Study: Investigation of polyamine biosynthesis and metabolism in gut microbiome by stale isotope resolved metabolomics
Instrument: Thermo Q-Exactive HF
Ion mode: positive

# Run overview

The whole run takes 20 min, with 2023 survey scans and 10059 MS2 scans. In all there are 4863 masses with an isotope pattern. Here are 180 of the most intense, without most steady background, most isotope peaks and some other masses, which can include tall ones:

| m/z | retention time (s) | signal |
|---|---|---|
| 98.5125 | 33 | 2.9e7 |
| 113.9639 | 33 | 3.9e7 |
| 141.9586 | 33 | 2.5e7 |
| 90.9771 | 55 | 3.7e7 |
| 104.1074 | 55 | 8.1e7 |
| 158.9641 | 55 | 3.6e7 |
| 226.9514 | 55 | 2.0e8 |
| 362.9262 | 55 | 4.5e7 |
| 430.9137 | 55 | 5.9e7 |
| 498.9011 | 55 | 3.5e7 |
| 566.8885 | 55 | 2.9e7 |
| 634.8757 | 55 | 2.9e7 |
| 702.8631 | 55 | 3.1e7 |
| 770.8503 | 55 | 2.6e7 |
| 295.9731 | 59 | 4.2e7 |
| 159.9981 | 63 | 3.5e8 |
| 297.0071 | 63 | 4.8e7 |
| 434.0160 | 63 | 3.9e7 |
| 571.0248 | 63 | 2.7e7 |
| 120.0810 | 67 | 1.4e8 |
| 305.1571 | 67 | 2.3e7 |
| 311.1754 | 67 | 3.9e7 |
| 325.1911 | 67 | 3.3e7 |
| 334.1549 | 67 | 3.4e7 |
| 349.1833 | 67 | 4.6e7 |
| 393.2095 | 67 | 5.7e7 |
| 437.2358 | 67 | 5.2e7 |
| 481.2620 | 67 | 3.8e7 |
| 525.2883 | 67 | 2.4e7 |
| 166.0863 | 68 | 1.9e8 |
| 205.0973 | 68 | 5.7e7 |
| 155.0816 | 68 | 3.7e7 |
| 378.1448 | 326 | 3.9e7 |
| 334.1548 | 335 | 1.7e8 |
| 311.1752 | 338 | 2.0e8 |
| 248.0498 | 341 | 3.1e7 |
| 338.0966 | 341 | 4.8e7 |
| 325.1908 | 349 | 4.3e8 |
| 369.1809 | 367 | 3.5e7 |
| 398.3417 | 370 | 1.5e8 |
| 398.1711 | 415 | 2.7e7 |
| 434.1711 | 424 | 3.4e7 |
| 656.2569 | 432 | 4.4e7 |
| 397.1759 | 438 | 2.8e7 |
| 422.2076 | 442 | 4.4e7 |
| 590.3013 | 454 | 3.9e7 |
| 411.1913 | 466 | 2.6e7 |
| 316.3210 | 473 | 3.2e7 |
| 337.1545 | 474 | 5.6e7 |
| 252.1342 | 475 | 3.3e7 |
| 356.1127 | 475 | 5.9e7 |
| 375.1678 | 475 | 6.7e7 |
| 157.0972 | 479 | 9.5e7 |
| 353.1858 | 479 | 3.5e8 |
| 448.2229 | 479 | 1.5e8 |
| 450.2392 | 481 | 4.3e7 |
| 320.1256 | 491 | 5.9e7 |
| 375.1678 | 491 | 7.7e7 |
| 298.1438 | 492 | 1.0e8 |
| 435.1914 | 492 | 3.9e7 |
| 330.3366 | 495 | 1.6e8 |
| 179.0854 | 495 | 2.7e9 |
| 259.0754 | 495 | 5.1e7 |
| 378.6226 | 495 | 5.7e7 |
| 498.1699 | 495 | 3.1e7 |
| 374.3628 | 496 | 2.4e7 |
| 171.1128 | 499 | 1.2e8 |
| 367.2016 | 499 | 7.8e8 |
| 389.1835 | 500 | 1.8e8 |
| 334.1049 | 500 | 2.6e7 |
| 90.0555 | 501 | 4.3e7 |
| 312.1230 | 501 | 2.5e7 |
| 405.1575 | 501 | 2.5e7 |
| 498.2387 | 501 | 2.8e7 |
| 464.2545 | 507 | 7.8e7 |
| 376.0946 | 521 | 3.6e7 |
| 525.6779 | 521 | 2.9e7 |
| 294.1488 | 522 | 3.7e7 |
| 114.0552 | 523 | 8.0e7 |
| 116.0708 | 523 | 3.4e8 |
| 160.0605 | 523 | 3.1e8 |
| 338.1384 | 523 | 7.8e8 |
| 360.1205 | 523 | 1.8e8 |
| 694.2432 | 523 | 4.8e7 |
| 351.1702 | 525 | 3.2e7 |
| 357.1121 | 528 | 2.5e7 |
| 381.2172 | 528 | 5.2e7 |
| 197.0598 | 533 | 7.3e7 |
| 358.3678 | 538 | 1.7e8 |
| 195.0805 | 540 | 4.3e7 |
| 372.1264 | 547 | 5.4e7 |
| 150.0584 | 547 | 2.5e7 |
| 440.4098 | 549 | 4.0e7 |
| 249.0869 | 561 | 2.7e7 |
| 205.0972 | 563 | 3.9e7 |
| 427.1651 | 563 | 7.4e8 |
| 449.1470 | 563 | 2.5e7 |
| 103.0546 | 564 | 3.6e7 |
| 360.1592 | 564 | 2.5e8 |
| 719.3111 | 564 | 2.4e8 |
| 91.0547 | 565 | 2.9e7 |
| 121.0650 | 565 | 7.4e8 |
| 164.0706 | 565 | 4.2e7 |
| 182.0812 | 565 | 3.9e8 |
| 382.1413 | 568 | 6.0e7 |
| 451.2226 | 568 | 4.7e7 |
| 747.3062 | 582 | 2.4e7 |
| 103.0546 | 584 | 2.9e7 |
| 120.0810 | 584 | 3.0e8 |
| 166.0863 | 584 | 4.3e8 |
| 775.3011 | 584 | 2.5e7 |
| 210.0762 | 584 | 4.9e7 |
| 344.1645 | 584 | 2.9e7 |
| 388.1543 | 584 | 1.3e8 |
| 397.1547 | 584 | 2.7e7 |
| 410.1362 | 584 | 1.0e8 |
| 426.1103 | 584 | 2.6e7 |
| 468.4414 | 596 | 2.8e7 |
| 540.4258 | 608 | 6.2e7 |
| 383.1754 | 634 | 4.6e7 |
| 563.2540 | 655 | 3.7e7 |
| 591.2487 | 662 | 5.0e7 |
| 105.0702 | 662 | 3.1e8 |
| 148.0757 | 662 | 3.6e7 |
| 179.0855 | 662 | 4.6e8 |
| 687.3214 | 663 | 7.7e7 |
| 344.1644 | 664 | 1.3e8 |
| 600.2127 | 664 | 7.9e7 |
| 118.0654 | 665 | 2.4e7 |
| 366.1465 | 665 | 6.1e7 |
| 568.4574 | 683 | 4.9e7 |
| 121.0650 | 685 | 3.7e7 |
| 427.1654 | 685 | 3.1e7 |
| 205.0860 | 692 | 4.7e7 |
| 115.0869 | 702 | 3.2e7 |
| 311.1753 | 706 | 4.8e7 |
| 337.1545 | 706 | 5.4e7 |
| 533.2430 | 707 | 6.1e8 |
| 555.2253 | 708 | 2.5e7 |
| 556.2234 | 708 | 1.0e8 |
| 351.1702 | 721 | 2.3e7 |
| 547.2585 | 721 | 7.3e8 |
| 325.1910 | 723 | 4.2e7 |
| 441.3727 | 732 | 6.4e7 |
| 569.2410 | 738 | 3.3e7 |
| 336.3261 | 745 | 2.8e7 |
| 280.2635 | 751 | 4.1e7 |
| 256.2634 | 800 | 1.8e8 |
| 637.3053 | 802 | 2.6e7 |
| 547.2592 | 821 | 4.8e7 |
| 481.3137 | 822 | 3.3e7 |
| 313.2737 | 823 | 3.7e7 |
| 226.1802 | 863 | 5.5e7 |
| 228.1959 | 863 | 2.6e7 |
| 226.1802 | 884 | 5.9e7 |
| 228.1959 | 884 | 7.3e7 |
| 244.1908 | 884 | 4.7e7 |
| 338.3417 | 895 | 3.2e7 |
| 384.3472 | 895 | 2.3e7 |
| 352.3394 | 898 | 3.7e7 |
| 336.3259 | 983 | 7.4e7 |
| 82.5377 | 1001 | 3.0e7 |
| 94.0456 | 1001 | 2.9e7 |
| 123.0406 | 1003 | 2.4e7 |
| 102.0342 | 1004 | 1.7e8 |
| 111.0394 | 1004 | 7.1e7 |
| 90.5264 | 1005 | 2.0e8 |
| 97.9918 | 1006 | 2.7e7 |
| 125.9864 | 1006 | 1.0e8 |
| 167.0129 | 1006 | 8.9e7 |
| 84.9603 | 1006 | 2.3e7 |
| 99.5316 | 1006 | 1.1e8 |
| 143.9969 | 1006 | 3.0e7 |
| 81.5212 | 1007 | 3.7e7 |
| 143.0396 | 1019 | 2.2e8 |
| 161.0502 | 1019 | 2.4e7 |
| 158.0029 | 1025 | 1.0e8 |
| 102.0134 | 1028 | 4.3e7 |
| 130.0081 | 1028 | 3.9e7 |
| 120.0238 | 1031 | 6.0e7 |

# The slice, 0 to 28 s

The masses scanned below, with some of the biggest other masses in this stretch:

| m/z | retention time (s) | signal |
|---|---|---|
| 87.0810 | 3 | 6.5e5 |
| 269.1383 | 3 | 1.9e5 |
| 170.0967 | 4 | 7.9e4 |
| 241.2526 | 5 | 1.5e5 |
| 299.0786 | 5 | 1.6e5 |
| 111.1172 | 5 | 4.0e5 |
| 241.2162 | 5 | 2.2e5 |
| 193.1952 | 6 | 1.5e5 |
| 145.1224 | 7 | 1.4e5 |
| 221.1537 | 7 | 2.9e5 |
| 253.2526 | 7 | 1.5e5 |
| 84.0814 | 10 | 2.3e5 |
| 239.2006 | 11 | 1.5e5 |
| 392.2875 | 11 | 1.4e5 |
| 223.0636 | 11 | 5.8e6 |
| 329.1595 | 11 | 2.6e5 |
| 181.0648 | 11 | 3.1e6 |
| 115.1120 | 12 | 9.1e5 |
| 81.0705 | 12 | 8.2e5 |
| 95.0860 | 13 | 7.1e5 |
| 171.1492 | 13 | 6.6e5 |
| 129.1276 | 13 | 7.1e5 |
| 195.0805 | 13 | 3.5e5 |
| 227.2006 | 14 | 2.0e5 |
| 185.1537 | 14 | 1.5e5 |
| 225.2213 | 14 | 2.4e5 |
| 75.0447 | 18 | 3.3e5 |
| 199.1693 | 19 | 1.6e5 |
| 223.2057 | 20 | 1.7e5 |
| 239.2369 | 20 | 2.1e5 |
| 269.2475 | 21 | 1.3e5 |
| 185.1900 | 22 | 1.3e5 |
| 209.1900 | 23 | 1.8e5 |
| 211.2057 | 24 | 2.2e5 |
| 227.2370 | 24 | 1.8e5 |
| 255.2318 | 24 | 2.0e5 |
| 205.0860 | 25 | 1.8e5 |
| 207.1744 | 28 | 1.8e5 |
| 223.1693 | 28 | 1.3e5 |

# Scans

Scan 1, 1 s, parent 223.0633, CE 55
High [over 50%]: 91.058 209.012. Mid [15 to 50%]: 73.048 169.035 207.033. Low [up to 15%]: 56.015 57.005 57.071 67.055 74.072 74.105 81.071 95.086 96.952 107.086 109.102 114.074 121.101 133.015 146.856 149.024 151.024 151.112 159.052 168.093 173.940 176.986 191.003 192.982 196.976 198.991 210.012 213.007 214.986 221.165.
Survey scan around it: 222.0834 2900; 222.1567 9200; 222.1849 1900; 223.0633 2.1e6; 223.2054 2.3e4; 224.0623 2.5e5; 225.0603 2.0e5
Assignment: Reads as metal adduct ion. Confidence 0.55.

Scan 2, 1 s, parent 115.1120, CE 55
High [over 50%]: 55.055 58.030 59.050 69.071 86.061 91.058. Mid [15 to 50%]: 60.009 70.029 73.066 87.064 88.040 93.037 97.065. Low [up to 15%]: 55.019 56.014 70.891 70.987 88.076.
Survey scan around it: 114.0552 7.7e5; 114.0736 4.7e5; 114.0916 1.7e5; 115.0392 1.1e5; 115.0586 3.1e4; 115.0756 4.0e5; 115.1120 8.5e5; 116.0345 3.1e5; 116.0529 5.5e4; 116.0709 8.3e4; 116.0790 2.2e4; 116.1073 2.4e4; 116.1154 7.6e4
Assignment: Ion C7H15O+, likely [M+H]+ of C7H14O; structure open. Some main peaks are unassigned, so the spectrum may be mixed.

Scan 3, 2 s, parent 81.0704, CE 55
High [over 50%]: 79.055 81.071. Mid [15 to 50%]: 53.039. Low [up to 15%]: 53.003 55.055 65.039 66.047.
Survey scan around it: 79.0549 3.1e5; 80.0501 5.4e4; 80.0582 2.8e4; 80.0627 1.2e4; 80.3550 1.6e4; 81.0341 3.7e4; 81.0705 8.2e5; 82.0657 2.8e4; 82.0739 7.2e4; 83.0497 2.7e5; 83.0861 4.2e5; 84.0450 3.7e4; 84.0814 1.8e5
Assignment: Neutral losses: C2H4 to 53.039. Low-mass fragments fit 79.055 C6H7+. No confident formula. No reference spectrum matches.

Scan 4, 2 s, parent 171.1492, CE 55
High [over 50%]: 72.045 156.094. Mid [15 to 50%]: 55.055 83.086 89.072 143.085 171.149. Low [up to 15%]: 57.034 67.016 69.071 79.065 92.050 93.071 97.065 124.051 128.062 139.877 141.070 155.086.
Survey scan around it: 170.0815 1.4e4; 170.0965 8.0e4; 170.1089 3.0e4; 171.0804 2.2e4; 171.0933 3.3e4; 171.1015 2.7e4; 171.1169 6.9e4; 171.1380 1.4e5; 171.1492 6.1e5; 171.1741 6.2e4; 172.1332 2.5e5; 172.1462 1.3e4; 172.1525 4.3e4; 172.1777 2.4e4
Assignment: Ion C9H19N2O+, likely [M+H]+ of C9H18N2O; structure open. Confidence 0.92.
Ranked candidates for C9H18N2O [M+H]+: 0.24 3-Cyclohexyl-1,1-dimethylurea, CN(C)C(=O)NC1CCCCC1; 0.76 something else
Peak assignments: 171.149 = precursor; 97.065 = C6H9O+ (loss of C3H10N2); 93.071 = C7H9+; 92.050 = C6H6N+; 89.072 = C3H9N2O+ (loss of C6H10); 83.086 = C6H11+ (loss of C3H8N2O); 72.045 = C3H6NO+ (loss of C6H13N); 69.071 = C5H9+; 57.034 = C3H5O+; 55.055 = C4H7+

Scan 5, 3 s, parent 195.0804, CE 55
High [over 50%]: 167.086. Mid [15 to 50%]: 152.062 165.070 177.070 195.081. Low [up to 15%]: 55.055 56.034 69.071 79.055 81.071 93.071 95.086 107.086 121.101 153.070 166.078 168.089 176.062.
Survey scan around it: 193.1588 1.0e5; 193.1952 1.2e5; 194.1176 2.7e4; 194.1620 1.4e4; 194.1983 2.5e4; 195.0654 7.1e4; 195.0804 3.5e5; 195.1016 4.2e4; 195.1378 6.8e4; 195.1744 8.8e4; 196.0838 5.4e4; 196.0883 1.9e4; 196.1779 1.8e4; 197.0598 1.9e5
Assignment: The ion is C14H11O+. Confidence 1.00.
Peak assignments: 195.081 = precursor; 177.070 = C14H9+ (loss of H2O); 167.086 = C13H11+ (loss of CO); 165.070 = C13H9+ (loss of CH2O); 152.062 = C12H8+•

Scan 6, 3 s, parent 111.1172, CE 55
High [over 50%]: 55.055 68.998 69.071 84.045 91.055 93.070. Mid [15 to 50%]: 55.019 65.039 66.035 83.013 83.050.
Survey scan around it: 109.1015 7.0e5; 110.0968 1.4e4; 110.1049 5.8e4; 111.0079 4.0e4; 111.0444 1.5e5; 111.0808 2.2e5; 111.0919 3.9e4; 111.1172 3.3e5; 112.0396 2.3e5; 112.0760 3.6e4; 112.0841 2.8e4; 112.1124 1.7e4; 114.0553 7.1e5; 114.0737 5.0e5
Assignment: Ion formula probably C8H15+. Another ion of the same compound would help confirm this. The spectrum may be mixed.

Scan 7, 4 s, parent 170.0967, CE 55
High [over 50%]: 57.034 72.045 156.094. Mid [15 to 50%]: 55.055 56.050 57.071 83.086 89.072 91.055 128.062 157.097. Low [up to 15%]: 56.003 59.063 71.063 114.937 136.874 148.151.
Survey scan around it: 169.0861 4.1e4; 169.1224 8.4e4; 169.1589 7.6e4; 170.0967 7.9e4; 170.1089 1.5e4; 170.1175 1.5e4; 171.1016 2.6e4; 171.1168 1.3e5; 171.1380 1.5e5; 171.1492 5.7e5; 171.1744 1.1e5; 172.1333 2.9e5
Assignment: Low-mass fragments fit 91.055 C7H7+. Often a marker: 91.055 (benzyl or tropylium); isomers are possible. No confident formula. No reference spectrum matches.

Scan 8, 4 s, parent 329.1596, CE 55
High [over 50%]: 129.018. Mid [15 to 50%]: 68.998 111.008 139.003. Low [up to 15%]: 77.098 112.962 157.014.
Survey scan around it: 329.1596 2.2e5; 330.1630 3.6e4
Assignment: The ion is C16H25O7+. Confidence 0.99.
Ranked candidates for C16H26O8 [M+H-H2O]+: 0.10 CCCCCCCCOC(=O)CC(O)(CC(=O)OC(C)=O)C(=O)O; 0.09 CCCCOC(=O)CC(O)(CC(=O)OCCCC)C(=O)OC(C)=O; 0.09 CCCCOC(=O)CC(O)(CC(=O)OC(C)=O)C(=O)OCCCC; 0.05 3-acetyloxycarbonyl-3-hydroxy-5-octoxy-5-oxopentanoic acid, CCCCCCCCOC(=O)CC(O)(CC(=O)O)C(=O)OC(C)=O; 0.05 CCCCC(CC)COC(=O)CC(O)(CC(=O)OC(C)=O)C(=O)O; 0.62 something else
Peak assignments: 157.014 = C6H5O5+; 129.018 = C5H5O4+; 111.008 = C5H3O3+; 68.998 = C3HO2+

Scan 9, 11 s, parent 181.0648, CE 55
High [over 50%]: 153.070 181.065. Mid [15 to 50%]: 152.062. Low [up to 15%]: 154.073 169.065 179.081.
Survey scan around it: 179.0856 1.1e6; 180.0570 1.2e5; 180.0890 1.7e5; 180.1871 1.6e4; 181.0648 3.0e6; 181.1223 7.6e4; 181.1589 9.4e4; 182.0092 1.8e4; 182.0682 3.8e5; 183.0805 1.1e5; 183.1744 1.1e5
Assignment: The ion is C13H9O+. Confidence 1.00.
Peak assignments: 181.065 = precursor; 153.070 = C12H9+ (loss of CO); 152.062 = C12H8+•

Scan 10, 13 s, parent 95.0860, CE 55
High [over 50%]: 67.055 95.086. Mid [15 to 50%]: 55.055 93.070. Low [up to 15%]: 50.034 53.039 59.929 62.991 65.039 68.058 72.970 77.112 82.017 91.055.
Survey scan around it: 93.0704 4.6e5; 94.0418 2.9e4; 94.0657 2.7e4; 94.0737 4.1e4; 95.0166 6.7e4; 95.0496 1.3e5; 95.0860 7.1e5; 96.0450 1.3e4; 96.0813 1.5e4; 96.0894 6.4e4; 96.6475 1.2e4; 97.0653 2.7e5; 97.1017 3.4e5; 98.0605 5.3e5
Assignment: Neutral losses: C2H4 to 67.055. Low-mass fragments fit 93.070 C7H9+. No confident formula. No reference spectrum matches.

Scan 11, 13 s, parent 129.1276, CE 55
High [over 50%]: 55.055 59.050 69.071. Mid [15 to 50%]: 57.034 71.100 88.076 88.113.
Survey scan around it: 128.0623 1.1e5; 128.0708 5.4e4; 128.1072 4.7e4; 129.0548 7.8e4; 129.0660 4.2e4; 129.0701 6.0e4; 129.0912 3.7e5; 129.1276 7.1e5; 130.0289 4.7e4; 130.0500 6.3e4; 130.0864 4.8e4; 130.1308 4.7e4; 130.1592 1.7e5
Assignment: Ion C8H17O+, likely [M+H]+ of C8H16O; structure open. Confidence 0.93. Likely class: Organooxygen compounds.
Ranked candidates for C8H16O [M+H]+: 0.23 1-Octen-3-ol, C=CC(O)CCCCC; 0.07 2-Octanone, CCCCCCC(C)=O; 0.04 5-Methylheptan-2-one, CCC(C)CCC(C)=O; 0.66 something else
Peak assignments: 69.071 = C5H9+ (loss of C3H8O); 59.050 = C3H7O+ (loss of C5H10); 57.034 = C3H5O+ (loss of C5H12); 55.055 = C4H7+ (loss of C4H10O)

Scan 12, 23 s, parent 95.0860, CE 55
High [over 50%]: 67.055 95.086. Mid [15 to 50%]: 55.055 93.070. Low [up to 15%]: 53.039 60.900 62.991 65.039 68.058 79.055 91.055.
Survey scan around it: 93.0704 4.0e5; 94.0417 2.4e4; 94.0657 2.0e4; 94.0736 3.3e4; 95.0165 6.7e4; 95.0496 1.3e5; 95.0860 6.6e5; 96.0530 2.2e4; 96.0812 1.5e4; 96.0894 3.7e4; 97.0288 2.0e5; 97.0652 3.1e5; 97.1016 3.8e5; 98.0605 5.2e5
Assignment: The ion is C7H11+. Confidence 1.00.
Peak assignments: 95.086 = precursor; 67.055 = C5H7+ (loss of C2H4); 65.039 = C5H5+ (loss of C2H6); 55.055 = C4H7+ (loss of C3H4)

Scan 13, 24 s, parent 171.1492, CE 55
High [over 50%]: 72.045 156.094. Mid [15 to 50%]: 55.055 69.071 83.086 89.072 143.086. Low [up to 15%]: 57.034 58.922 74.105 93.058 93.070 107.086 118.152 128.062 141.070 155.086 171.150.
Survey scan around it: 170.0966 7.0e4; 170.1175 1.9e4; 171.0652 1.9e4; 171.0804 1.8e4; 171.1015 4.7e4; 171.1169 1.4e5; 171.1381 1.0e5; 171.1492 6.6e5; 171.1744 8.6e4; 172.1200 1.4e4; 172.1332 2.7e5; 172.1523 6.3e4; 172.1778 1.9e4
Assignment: Ion C9H19N2O+, likely [M+H]+ of C9H18N2O; structure open. Confidence 0.92.
Ranked candidates for C9H18N2O [M+H]+: 0.19 3-Cyclohexyl-1,1-dimethylurea, CN(C)C(=O)NC1CCCCC1; 0.81 something else
Peak assignments: 171.150 = precursor; 107.086 = C8H11+; 93.070 = C7H9+; 89.072 = C3H9N2O+ (loss of C6H10); 83.086 = C6H11+ (loss of C3H8N2O); 72.045 = C3H6NO+ (loss of C6H13N); 69.071 = C5H9+; 57.034 = C3H5O+; 55.055 = C4H7+

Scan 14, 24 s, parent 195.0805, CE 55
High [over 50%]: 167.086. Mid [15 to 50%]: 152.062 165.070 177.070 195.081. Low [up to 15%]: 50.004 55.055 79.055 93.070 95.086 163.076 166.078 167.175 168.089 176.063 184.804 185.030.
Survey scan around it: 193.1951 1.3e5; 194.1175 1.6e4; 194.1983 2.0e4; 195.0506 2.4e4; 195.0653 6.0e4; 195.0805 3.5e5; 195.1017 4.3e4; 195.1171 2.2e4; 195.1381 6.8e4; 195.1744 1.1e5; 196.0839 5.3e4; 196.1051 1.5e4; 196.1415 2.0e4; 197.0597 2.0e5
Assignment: The ion is C14H11O+. Confidence 1.00.
Peak assignments: 195.081 = precursor; 177.070 = C14H9+ (loss of H2O); 167.086 = C13H11+ (loss of CO); 166.078 = C13H10+•; 165.070 = C13H9+ (loss of CH2O); 152.062 = C12H8+•

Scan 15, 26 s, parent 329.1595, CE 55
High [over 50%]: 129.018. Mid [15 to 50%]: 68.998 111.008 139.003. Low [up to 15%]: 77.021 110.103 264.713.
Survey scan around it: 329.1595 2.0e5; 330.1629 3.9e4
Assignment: The ion is C16H25O7+. Confidence 0.99.
Ranked candidates for C16H26O8 [M+H-H2O]+: 0.10 CCCCCCCCOC(=O)CC(O)(CC(=O)OC(C)=O)C(=O)O; 0.09 CCCCOC(=O)CC(O)(CC(=O)OCCCC)C(=O)OC(C)=O; 0.09 CCCCOC(=O)CC(O)(CC(=O)OC(C)=O)C(=O)OCCCC; 0.05 3-acetyloxycarbonyl-3-hydroxy-5-octoxy-5-oxopentanoic acid, CCCCCCCCOC(=O)CC(O)(CC(=O)O)C(=O)OC(C)=O; 0.05 CCCCC(CC)COC(=O)CC(O)(CC(=O)OC(C)=O)C(=O)O; 0.62 something else
Peak assignments: 129.018 = C5H5O4+; 111.008 = C5H3O3+; 68.998 = C3HO2+

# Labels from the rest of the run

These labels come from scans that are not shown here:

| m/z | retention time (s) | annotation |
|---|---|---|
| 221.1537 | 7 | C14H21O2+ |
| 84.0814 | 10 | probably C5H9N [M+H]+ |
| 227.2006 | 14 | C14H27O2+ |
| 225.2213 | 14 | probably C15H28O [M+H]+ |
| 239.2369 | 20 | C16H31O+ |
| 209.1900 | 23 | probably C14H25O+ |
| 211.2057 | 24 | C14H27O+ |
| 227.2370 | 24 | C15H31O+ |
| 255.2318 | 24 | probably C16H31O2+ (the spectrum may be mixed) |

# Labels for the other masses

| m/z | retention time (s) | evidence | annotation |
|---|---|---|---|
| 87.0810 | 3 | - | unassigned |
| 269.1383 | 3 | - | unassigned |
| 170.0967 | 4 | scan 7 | unassigned |
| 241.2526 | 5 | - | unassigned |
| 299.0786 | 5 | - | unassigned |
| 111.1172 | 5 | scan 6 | tentatively C8H15+ (the spectrum may be mixed) |
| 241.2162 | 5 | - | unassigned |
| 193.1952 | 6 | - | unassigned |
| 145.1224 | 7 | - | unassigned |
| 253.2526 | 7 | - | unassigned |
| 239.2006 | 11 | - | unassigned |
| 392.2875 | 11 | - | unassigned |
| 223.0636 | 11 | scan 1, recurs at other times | probably a metal adduct ion (perhaps background, or a peak's tail) |
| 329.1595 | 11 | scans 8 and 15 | C16H25O7+ |
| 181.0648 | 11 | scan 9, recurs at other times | C13H9O+ (perhaps background, or a peak's tail) |
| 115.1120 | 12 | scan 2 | probably C7H14O [M+H]+ (the spectrum may be mixed) |
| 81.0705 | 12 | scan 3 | unassigned |
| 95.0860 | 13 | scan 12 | C7H11+ |
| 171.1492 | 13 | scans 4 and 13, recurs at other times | probably C9H18N2O [M+H]+ (perhaps background, or a peak's tail) |
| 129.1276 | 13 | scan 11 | probably C8H16O [M+H]+ |
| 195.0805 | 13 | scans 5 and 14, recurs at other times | C14H11O+ (perhaps background, or a peak's tail) |
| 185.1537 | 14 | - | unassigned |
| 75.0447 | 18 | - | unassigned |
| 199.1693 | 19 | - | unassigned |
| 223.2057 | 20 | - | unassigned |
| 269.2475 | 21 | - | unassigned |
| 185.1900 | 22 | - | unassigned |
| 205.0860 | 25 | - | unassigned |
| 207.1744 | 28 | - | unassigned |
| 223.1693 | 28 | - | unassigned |